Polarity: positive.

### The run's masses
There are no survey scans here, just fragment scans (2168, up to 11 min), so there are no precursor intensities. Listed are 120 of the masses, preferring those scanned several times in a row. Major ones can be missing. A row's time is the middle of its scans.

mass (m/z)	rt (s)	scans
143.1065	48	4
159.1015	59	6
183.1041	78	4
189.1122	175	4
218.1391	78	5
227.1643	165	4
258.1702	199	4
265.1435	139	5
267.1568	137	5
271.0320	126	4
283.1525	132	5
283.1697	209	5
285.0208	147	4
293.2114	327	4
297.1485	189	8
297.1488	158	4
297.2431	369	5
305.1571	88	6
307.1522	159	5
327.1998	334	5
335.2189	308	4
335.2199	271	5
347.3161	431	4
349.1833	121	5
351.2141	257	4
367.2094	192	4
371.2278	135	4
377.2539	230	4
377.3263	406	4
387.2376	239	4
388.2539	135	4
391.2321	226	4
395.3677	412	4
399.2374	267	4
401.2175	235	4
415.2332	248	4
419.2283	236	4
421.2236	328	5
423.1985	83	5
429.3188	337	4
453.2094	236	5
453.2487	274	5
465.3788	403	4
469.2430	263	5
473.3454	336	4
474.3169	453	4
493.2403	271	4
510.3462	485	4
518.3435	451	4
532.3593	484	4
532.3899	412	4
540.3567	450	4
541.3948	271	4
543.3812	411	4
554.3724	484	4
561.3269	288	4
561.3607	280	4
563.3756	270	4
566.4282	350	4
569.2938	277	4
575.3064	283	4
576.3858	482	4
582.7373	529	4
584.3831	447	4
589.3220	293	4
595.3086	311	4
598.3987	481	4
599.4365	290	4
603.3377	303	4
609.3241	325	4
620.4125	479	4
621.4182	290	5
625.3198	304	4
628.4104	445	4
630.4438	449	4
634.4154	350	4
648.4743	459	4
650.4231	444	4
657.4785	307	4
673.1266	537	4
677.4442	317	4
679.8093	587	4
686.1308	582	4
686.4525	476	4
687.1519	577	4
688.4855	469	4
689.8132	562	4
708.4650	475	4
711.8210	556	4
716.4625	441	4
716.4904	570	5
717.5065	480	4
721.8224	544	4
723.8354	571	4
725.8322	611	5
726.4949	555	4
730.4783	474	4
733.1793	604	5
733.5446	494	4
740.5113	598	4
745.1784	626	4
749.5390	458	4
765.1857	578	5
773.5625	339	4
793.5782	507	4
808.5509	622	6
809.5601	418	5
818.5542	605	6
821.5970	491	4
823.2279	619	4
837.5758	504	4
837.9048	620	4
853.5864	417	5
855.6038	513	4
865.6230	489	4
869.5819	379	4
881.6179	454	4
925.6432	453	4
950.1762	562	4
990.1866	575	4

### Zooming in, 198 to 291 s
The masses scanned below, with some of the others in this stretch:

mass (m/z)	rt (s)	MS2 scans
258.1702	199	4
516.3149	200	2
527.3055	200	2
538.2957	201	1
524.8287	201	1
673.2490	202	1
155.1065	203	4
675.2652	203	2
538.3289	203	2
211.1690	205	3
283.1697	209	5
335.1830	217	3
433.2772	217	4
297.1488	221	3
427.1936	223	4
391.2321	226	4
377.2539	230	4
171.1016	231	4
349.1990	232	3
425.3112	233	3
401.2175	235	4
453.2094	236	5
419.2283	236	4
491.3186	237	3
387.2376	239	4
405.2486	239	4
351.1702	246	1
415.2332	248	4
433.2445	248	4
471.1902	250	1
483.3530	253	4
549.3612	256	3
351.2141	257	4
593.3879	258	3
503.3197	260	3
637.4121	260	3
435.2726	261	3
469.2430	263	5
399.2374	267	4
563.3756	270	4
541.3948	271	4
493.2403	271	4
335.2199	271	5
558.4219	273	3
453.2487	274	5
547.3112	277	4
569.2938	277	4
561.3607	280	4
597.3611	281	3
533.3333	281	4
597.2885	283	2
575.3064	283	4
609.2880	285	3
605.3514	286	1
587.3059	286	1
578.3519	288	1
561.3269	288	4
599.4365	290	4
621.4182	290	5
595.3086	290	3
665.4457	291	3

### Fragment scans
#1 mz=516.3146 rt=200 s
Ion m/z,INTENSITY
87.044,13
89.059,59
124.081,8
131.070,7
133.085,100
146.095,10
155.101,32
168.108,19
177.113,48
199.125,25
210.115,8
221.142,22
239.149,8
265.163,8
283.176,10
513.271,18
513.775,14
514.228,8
Tentative composition C26H46NO9+. This scan alone may not settle the call. (p = 0.77).
Fragment ions:
  87.044 = C4H7O2+
  89.059 = C4H9O2+
  131.070 = C6H11O3+
  133.085 = C6H13O3+
  221.142 = C13H19NO2+•
  239.149 = C10H23O6+
  265.163 = C12H25O6+
  283.176 = C12H27O7+

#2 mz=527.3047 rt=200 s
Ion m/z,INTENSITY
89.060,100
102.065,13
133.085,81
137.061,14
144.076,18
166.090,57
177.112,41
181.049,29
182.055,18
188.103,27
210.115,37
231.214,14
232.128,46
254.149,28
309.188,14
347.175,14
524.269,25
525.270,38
Tentative composition C24H47O12+. This scan alone may not settle the call.

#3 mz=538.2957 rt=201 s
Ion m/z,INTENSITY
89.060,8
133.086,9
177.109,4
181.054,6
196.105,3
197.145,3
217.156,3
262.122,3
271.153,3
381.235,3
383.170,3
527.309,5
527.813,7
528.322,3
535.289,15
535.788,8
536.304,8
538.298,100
Tentative composition C26H45NNaO9+. This ion alone may not settle the call.

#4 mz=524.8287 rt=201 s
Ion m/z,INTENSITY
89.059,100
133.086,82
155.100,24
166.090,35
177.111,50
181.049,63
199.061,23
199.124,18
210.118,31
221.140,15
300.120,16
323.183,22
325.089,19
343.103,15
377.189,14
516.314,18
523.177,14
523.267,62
Fragments with one fitting formula: 133.086 C6H13O3+, 89.059 C4H9O2+. Possible markers: 133.086 (polyethylene glycol unit), 89.059 (polyethylene glycol unit). No formula scored well. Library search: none.

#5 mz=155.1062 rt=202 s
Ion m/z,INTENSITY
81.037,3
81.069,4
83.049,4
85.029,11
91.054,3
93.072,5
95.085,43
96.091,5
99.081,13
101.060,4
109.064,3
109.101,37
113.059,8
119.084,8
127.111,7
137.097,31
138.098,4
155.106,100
C9H15O2+; most likely C9H14O2 as [M+H]+. No structure assigned. (p = 0.90).
Structure candidates for C9H14O2 [M+H]+, most likely first:
  5-pent-1-enyloxolan-2-one, CCCC=CC1CCC(=O)O1 0.07
  5-(3-methylbut-1-enyl)oxolan-2-one, CC(C)C=CC1CCC(=O)O1 0.04
  not listed 0.89
Fragment ions:
  81.069 = C6H9+ loss of C3H6O2
  83.049 = C5H7O+ loss of C4H8O
  85.029 = C4H5O2+ loss of C5H10
  91.054 = C7H7+
  95.085 = C7H11+ loss of C2H4O2
  99.081 = C6H11O+ loss of C3H4O
  101.060 = C5H9O2+ loss of C4H6
  109.101 = C8H13+ loss of CH2O2
  113.059 = C6H9O2+ loss of C3H6
  127.111 = C8H15O+ loss of CO
  137.097 = C9H13O+ loss of H2O
  155.106 = precursor

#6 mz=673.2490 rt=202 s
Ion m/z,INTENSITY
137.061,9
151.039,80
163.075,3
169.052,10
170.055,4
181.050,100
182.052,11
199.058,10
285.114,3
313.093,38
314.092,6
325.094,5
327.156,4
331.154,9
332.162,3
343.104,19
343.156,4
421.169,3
C34H41O14+; most likely C34H40O14 as [M+H]+. No structure assigned. (p = 0.82). Likely class: Tannins. This scan alone may not settle the call.
Fragment ions:
  151.039 = C8H7O3+
  181.050 = C9H9O4+
  331.154 = C19H23O5+

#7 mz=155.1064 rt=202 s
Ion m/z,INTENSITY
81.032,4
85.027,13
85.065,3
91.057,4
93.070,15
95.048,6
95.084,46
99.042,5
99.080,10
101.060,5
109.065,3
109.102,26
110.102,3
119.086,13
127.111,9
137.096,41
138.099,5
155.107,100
C9H15O2+; most likely C9H14O2 as [M+H]+. No structure assigned. (p = 0.89).
Structure candidates for C9H14O2 [M+H]+, most likely first:
  5-pent-1-enyloxolan-2-one, CCCC=CC1CCC(=O)O1 0.07
  5-(3-methylbut-1-enyl)oxolan-2-one, CC(C)C=CC1CCC(=O)O1 0.04
  not listed 0.89
Fragment ions:
  85.065 = C5H9O+ loss of C4H6O
  93.070 = C7H9+ loss of C2H6O2
  99.080 = C6H11O+ loss of C3H4O
  101.060 = C5H9O2+ loss of C4H6
  109.065 = C7H9O+ loss of C2H6O
  109.102 = C8H13+ loss of CH2O2
  119.086 = C9H11+ loss of 2 H2O
  127.111 = C8H15O+ loss of CO
  137.096 = C9H13O+ loss of H2O
  155.107 = precursor

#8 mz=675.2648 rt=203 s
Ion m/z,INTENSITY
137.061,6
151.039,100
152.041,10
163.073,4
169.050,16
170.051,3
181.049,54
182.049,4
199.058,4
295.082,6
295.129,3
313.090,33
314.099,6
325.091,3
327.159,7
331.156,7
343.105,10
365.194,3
[M+H]+ of C34H42O14; a weak lead is COc1cc(CC(CO)C(CO)Cc2ccc(OC3OC(COC(=O)c4ccc(O)c(OC)c4)C(O)C(O)C3O)c(OC)c2)ccc1O or something close to it. (p = 0.58).
Fragment ions:
  151.039 = C8H7O3+
  169.050 = C8H9O4+
  181.049 = C9H9O4+
  295.082 = C14H15O7+
  313.090 = C14H17O8+
  327.159 = C20H23O4+

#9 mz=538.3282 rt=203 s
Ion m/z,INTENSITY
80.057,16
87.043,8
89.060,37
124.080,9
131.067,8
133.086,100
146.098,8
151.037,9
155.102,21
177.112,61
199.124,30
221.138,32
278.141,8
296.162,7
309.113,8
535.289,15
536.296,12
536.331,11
Fragments with one fitting formula: 133.086 C6H13O3+, 89.060 C4H9O2+. Possible markers: 133.086 (polyethylene glycol unit), 89.060 (polyethylene glycol unit). No formula scored well. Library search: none.

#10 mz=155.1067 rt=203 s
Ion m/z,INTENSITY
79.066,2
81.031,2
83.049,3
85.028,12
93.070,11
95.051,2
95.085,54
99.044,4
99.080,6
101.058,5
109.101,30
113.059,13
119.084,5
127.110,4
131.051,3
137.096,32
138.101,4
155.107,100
Ion formula C9H15O2+; adduct and structure open. (p = 1.00).
Fragment ions:
  83.049 = C5H7O+ loss of C4H8O
  85.028 = C4H5O2+ loss of C5H10
  93.070 = C7H9+ loss of C2H6O2
  95.085 = C7H11+ loss of C2H4O2
  99.044 = C5H7O2+ loss of C4H8
  99.080 = C6H11O+ loss of C3H4O
  109.101 = C8H13+ loss of CH2O2
  113.059 = C6H9O2+ loss of C3H6
  119.084 = C9H11+ loss of 2 H2O
  137.096 = C9H13O+ loss of H2O
  155.107 = precursor

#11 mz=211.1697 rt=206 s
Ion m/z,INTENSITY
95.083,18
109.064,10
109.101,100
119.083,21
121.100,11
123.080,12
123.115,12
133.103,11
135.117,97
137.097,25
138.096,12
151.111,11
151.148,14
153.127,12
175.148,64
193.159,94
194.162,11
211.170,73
Ion formula C13H23O2+; adduct and structure open. (p = 1.00).
Fragment ions:
  109.064 = C7H9O+
  109.101 = C8H13+
  121.100 = C9H13+ loss of C4H10O2
  123.080 = C8H11O+ loss of C5H12O
  135.117 = C10H15+ loss of C3H8O2
  137.097 = C9H13O+ loss of C4H10O
  151.111 = C10H15O+ loss of C3H8O
  151.148 = C11H19+ loss of C2H4O2
  153.127 = C10H17O+ loss of C3H6O
  175.148 = C13H19+ loss of 2 H2O
  193.159 = C13H21O+ loss of H2O
  211.170 = precursor

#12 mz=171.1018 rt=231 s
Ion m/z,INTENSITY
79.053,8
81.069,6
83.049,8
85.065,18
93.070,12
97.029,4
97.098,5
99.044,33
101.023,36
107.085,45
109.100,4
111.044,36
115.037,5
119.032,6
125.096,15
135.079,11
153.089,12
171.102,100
Ion formula C9H15O3+; adduct and structure open. Possibly formed in the source. (p = 1.00).
Fragment ions:
  83.049 = C5H7O+ loss of C4H8O2
  85.065 = C5H9O+ loss of C4H6O2
  93.070 = C7H9+ loss of C2H6O3
  97.029 = C5H5O2+ loss of C4H10O
  99.044 = C5H7O2+ loss of C4H8O
  101.023 = C4H5O3+ loss of C5H10
  107.085 = C8H11+ loss of CH2O2 + H2O
  111.044 = C6H7O2+ loss of C3H8O
  125.096 = C8H13O+ loss of CH2O2
  171.102 = precursor

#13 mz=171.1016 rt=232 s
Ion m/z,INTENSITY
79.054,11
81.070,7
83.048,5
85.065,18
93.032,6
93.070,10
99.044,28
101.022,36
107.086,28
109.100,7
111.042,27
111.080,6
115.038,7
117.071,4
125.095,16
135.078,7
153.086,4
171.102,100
Ion formula C9H15O3+; adduct and structure open. Possibly formed in the source. (p = 1.00).
Fragment ions:
  79.054 = C6H7+ loss of C3H8O3
  81.070 = C6H9+ loss of C3H6O3
  83.048 = C5H7O+ loss of C4H8O2
  85.065 = C5H9O+ loss of C4H6O2
  93.070 = C7H9+ loss of C2H6O3
  99.044 = C5H7O2+ loss of C4H8O
  101.022 = C4H5O3+ loss of C5H10
  107.086 = C8H11+ loss of CH2O2 + H2O
  111.080 = C7H11O+ loss of C2H4O2
  115.038 = C5H7O3+ loss of C4H8
  125.095 = C8H13O+ loss of CH2O2
  171.102 = precursor

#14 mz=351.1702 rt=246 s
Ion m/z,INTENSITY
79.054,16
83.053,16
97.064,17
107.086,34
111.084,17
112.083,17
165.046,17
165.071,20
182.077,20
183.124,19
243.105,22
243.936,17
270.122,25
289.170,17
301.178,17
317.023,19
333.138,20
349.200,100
Fragments with one fitting formula: 107.086 C8H11+, 79.054 C6H7+. No formula scored well. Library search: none.

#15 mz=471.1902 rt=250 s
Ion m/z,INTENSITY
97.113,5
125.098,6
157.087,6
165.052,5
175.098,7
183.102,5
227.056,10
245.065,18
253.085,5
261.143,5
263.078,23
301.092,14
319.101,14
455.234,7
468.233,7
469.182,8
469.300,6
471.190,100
Formula only (level 4): ion C21H24FN8O4+; adduct uncertain.
Fragment ions:
  245.065 = C9H7N7O2+•
  301.092 = C14H13N4O4+
  471.190 = precursor

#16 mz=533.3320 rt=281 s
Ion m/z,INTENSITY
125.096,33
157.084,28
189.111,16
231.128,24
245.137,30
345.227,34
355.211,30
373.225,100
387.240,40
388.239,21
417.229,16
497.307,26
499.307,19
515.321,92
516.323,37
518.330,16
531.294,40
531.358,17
Neutral losses: H2O to 515.321. Fragments with one fitting formula: 125.096 C8H13O+. Candidate ion formulas, none certain: C28H45N4O6+, score 0.11. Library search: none.

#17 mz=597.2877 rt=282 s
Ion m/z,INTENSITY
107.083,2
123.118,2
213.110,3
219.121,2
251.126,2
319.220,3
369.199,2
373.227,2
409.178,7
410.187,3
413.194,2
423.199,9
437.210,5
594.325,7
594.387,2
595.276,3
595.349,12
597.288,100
Tentative composition C28H46NaO12+. This scan alone may not settle the call.

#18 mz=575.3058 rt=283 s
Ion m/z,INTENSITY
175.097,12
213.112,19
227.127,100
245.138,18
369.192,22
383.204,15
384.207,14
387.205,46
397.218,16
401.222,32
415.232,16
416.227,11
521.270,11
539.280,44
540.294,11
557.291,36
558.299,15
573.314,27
Tentative composition C28H47O12+. This scan alone may not settle the call.

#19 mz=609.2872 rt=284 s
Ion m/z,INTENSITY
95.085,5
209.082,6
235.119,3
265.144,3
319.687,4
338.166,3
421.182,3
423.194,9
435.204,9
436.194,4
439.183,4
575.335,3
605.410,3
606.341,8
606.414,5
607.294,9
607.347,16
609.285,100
Fragments with one fitting formula: 95.085 C7H11+. No formula scored well. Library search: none.

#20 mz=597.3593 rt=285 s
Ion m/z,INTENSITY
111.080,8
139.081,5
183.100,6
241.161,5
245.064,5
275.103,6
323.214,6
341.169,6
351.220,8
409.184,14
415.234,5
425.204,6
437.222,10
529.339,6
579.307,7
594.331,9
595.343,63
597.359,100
No formula scored well. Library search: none.

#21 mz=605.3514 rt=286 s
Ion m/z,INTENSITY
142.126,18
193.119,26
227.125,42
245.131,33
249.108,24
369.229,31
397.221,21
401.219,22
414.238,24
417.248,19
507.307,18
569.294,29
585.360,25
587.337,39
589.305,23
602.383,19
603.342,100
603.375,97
Ion formula C30H53O12+; adduct and structure open. This scan alone may not settle the call.

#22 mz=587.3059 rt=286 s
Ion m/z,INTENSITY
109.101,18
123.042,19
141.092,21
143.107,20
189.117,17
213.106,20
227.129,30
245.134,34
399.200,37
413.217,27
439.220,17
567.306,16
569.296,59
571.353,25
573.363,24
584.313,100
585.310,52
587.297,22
Neutral losses: H2O to 569.296. Fragments with one fitting formula: 109.101 C8H13+. No formula scored well. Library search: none.

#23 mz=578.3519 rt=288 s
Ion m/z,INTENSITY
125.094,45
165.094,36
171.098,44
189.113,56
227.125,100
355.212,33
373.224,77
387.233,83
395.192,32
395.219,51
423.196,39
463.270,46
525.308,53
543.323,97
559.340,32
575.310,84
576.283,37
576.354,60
Tentative composition C28H52NO11+. This scan alone may not settle the call.

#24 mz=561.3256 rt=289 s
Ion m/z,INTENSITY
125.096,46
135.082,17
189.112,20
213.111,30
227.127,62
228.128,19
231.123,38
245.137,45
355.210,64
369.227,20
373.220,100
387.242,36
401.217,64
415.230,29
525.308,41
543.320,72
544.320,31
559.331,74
Tentative composition C28H49O11+.
Fragment ions:
  125.096 = C8H13O+
  189.112 = C9H17O4+
  227.127 = C12H19O4+
  231.123 = C11H19O5+
  245.137 = C12H21O5+
  355.210 = C19H31O6+
  369.227 = C20H33O6+
  373.220 = C19H33O7+
  401.217 = C20H33O8+
  415.230 = C21H35O8+

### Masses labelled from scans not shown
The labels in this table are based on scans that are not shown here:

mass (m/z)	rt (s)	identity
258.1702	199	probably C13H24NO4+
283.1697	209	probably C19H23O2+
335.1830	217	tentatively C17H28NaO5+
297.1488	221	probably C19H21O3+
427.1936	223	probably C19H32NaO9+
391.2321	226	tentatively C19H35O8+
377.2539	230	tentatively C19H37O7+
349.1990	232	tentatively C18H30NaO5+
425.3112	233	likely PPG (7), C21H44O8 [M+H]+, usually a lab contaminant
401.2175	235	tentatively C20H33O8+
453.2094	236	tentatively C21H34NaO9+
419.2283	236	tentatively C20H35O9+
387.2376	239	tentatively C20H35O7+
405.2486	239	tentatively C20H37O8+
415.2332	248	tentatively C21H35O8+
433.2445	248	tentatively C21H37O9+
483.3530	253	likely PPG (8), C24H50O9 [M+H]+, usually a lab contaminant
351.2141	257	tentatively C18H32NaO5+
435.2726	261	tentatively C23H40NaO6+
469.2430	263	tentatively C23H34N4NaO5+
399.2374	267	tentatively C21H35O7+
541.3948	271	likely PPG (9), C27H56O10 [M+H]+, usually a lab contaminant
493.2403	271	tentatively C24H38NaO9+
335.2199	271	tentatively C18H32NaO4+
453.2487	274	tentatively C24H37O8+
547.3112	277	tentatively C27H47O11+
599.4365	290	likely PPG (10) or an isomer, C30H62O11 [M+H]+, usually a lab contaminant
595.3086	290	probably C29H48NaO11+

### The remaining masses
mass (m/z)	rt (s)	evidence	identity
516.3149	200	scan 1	tentatively C26H46NO9+, in a PEG-type series, so probably a contaminant
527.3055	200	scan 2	tentatively C24H47O12+, in a PEG-type series, so probably a contaminant
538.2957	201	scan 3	tentatively C26H45NNaO9+, in a PEG-type series, so probably a contaminant
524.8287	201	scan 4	unknown
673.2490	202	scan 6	probably C34H40O14 [M+H]+
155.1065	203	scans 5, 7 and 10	probably C9H14O2 [M+H]+
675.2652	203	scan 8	tentatively COc1cc(CC(CO)C(CO)Cc2ccc(OC3OC(COC(=O)c4ccc(O)c(OC)c4)C(O)C(O)C3O)c(OC)c2)ccc1O or an isomer, C34H42O14 [M+H]+
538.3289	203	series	probably a PEG-type polymer or detergent, one of a series with steps of C2H4O
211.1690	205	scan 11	C13H23O2+
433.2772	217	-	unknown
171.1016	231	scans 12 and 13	C9H15O3+
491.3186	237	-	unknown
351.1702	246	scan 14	unknown
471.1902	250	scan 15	C21H24FN8O4+
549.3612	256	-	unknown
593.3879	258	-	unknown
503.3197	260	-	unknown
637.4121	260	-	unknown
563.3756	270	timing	probably [M+Na]+ of the molecule that gives 541.3948 (likely PPG (9)), usually a lab contaminant
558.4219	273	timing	probably [M+NH4]+ of the molecule that gives 541.3948 (likely PPG (9)), usually a lab contaminant
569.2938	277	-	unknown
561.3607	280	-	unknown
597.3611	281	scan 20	unknown
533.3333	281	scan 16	unknown
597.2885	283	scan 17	tentatively C28H46NaO12+
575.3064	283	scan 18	tentatively C28H47O12+
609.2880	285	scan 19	unknown
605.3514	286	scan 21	probably C30H53O12+
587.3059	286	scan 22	unknown
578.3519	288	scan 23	tentatively C28H52NO11+
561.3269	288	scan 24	tentatively C28H49O11+
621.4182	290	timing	probably [M+Na]+ of the molecule that gives 599.4365 (likely PPG (10) or an isomer), usually a lab contaminant
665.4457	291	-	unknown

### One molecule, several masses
- At 271 s, 3 masses probably come from one molecule, likely PPG (9) (C27H56O10), usually a lab contaminant: 541.3948 [M+H]+, 563.3756 [M+Na]+ and 558.4219 [M+NH4]+.
- At 290 s, 2 masses probably come from one molecule, likely PPG (10) or an isomer (C30H62O11), usually a lab contaminant: 599.4365 [M+H]+ and 621.4182 [M+Na]+.